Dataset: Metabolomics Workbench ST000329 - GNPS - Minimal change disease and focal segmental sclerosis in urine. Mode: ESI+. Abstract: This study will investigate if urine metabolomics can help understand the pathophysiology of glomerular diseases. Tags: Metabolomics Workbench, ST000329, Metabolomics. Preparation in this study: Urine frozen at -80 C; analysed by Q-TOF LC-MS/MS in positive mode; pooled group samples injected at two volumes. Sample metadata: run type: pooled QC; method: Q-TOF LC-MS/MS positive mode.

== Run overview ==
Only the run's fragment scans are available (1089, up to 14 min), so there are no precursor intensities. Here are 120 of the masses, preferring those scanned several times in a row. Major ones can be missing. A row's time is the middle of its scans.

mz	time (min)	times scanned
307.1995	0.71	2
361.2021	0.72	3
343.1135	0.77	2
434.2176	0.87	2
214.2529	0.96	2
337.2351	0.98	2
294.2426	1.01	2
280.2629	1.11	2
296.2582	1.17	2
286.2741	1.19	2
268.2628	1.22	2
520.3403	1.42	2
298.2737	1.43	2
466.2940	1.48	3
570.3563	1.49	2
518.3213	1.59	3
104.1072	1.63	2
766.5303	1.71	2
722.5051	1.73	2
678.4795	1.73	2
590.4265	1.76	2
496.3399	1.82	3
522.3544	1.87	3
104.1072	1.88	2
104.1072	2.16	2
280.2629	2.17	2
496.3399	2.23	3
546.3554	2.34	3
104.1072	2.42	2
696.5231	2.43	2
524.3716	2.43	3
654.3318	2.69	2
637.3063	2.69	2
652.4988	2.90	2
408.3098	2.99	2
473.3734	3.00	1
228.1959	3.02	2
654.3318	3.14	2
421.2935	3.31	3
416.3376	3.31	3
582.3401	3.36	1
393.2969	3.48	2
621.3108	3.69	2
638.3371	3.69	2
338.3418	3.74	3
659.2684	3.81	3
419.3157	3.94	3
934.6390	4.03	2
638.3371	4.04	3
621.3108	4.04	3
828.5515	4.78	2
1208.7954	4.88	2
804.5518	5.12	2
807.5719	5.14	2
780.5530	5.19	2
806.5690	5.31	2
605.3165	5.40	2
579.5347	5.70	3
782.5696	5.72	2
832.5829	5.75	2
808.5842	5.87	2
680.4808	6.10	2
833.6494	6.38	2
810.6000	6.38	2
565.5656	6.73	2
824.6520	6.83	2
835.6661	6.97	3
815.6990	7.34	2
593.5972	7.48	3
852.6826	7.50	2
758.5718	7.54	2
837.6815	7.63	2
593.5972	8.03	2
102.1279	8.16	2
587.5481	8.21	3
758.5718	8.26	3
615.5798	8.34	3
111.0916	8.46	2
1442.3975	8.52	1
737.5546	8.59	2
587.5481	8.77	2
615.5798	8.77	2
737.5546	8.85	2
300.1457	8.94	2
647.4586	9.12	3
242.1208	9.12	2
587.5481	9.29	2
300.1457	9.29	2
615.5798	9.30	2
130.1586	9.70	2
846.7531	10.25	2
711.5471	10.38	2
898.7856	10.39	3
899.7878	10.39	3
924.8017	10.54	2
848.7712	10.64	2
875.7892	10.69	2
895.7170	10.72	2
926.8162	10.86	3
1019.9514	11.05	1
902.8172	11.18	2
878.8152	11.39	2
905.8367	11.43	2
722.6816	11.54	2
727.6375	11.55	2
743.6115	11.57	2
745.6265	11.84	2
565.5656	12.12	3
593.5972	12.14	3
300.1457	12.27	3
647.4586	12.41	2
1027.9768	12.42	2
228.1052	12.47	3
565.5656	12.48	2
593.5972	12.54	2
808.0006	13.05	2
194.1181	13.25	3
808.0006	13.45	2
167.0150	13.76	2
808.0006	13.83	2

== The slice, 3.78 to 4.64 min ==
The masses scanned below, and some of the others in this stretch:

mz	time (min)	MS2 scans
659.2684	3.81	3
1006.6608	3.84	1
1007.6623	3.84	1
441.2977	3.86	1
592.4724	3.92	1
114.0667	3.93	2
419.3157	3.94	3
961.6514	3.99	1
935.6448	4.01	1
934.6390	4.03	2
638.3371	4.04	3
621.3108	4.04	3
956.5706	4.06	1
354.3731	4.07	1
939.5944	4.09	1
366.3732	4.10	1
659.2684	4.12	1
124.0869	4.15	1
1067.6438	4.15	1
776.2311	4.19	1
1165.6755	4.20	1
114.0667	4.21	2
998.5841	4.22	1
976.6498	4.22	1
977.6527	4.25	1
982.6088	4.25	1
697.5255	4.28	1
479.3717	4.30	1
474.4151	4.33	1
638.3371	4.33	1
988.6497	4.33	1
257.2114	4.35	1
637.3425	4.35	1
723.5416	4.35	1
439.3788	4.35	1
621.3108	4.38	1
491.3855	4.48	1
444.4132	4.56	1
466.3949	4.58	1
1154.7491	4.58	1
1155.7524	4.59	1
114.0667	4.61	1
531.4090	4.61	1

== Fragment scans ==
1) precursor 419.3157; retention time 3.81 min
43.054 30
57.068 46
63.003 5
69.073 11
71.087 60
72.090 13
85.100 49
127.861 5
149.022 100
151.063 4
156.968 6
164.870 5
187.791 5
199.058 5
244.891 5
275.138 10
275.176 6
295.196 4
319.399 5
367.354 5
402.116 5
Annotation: Ion C26H43O4+, likely [M+H]+ of C26H42O4; structure open. This scan alone may not settle the call.
Chance of each structure for C26H42O4 [M+H]+: 0.14 Bis(3,5,5-trimethylhexyl) phthalate, CC(CCOC(=O)c1ccccc1C(=O)OCCC(C)CC(C)(C)C)CC(C)(C)C | 0.04 Diisononyl phthalate, CC(C)CCCCCCOC(=O)c1ccccc1C(=O)OCCCCCCC(C)C | 0.82 not listed

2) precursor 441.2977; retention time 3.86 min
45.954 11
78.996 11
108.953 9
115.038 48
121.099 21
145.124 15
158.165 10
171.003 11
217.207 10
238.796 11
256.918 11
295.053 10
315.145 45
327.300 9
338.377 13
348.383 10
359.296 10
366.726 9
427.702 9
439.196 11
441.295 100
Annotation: Comes out with scan 1, and the two masses fit one molecule, C26H42O4, as [M+H]+ there and [M+Na]+ here. So this ion is probably C26H42NaO4+.

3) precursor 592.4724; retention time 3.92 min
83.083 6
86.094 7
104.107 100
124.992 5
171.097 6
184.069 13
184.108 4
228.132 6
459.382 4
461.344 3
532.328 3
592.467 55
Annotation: Tentatively the lipid LPC O-24:1 (C32H66NO6P, [M+H]+).

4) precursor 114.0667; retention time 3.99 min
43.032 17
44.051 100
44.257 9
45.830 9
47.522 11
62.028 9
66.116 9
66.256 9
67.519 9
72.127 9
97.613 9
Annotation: Composition C4H8N3O+; not identified further. This scan alone may not settle the call.

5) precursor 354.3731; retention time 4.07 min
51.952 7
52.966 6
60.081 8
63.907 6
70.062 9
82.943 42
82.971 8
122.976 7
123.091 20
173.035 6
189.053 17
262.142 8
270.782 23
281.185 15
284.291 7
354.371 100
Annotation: By mass alone: 123.091 C7H11N2+, 60.081 C3H10N+.

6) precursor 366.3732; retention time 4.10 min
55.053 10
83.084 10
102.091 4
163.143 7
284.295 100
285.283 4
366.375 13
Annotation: Composition C24H48NO+; not identified further. This scan alone may not settle the call.

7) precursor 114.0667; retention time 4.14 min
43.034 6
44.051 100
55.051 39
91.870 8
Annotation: Composition C4H8N3O+; not identified further. This scan alone may not settle the call.

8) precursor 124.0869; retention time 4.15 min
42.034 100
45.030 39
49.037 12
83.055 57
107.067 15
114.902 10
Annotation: Composition C6H10N3+; not identified further. This scan alone may not settle the call.

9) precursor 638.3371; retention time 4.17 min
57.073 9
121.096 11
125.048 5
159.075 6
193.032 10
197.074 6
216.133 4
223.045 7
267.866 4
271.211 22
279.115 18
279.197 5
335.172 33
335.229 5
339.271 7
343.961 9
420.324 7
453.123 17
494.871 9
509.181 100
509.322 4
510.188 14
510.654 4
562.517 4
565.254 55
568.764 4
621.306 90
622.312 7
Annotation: Losses from the precursor: NH3 to 621.306. By mass alone: 159.075 C6H11N2O3+, 121.096 C4H13N2O2+.

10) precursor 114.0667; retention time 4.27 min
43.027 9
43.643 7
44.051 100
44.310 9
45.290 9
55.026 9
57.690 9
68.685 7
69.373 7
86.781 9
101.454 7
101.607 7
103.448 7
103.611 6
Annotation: Composition C4H8N3O+; not identified further. This scan alone may not settle the call. Some main peaks are unassigned, so the spectrum may be mixed.

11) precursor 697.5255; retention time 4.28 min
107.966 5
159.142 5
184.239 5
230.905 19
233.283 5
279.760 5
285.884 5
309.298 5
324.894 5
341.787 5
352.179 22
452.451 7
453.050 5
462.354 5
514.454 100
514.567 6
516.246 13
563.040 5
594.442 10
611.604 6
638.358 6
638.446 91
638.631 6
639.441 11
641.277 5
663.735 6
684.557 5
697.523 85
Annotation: Best ion formula, uncertain: C37H75N2NaO6P+. This scan alone may not settle the call.

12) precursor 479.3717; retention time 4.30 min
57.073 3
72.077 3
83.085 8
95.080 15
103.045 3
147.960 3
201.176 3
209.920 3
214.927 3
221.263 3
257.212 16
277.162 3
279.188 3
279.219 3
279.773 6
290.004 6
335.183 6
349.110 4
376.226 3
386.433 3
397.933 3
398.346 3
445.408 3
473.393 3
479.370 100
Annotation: Composition C27H52NaO5+; not identified further. Another ion of the same compound would help confirm this.

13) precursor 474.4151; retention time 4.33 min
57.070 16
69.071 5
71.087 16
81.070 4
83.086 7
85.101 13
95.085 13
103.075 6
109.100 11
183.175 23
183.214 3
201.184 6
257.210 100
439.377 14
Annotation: Fragment formulas: 439.377 C27H51O4+, 257.210 C15H29O3+, 57.070 C4H9+. The fragments point to diacylglycerol: DG 12:0_12:0, C27H52O5, [M+NH4]+.

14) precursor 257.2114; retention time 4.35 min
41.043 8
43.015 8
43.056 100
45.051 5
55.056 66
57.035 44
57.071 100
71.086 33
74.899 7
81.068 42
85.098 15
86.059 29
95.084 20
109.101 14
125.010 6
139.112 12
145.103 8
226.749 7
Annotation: Fragments: 139.112 C9H15O+, 109.101 C8H13+, 95.084 C7H11+, 71.086 C5H11+. Ion C15H29O3+, likely [M+H]+ of C15H28O3; structure open.

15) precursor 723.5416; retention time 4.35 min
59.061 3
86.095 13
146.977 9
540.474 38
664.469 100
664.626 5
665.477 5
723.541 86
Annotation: Best ion formula, uncertain: C39H77N2NaO6P+.

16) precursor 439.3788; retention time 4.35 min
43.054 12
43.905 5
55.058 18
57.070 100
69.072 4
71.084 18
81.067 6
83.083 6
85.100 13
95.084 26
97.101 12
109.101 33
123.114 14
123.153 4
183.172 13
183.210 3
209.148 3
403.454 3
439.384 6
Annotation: Appears at about the same time as scan 13, and together they fit one molecule, C27H52O5, as [M+NH4]+ there and [M+H-H2O]+ here. The ion is then C27H51O4+.

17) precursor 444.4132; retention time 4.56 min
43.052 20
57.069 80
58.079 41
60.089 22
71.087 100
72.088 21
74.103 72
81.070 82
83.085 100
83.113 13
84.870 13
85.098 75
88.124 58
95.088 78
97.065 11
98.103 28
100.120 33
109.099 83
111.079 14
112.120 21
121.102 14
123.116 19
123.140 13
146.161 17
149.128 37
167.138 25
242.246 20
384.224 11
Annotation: By mass alone: 149.128 C6H17N2O2+, 123.116 C9H15+, 83.085 C6H11+, 81.070 C6H9+, 57.069 C4H9+.

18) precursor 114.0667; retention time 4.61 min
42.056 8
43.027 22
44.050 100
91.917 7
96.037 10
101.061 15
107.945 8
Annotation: Best ion formula, uncertain: C4H8N3O+. This scan alone may not settle the call.

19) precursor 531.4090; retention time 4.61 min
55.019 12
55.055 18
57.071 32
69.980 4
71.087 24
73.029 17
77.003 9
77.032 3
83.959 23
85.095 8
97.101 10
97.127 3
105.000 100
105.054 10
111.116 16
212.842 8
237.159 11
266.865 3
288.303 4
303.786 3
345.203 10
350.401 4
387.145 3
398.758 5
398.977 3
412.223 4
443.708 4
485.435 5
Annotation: By mass alone: 111.116 C8H15+, 105.054 C4H9O3+, 97.101 C7H13+, 73.029 C3H5O2+.

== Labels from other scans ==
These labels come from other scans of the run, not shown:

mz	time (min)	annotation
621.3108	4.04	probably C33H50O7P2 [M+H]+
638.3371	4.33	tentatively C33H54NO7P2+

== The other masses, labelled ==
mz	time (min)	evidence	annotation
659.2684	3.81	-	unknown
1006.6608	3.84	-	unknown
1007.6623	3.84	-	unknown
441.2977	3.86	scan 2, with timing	probably [M+Na]+ of the molecule that gives 419.3157 (C26H42O4)
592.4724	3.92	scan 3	tentatively LPC O-24:1, C32H66NO6P [M+H]+
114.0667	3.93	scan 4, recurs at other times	probably C4H8N3O+ (perhaps background, or a peak's tail)
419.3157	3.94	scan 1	probably C26H42O4 [M+H]+
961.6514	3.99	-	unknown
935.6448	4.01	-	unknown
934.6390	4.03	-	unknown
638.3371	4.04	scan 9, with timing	probably [M+NH4]+ of the molecule that gives 621.3108 (C33H50O7P2)
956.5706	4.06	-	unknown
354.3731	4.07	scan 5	unknown
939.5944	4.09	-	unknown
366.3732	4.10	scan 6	probably C24H48NO+
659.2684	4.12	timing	probably [M+K]+ of the molecule that gives 621.3108 (C33H50O7P2)
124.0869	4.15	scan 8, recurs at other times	probably C6H10N3+ (perhaps background, or a peak's tail)
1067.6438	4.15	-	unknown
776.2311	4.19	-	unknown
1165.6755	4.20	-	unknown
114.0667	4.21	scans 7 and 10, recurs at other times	probably C4H8N3O+ (perhaps background, or a peak's tail)
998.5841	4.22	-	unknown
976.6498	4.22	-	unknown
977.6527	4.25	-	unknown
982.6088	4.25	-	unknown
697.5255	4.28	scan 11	tentatively C37H75N2NaO6P+
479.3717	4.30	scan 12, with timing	probably [M+Na]+ of the molecule that gives 474.4151 (DG 12:0_12:0)
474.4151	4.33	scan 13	DG 12:0_12:0, C27H52O5 [M+NH4]+
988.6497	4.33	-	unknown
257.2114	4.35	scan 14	probably C15H28O3 [M+H]+
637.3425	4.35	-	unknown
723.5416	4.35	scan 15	tentatively C39H77N2NaO6P+
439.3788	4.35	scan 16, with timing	probably [M+H-H2O]+ of the molecule that gives 474.4151 (DG 12:0_12:0)
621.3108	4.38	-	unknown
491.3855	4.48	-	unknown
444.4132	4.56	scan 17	unknown
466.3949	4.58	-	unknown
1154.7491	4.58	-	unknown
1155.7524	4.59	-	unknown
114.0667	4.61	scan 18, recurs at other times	tentatively C4H8N3O+ (perhaps background, or a peak's tail)
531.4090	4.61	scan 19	unknown

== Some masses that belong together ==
- At 3.94 min, 2 masses probably come from one molecule, C26H42O4: 419.3157 [M+H]+ and 441.2977 [M+Na]+.
- At 4.04 min, 3 masses probably come from one molecule, C33H50O7P2: 621.3108 [M+H]+, 638.3371 [M+NH4]+ and 659.2684 [M+K]+.
- At 4.33 min, 3 masses probably come from one molecule, DG 12:0_12:0 (C27H52O5): 474.4151 [M+NH4]+, 479.3717 [M+Na]+ and 439.3788 [M+H-H2O]+.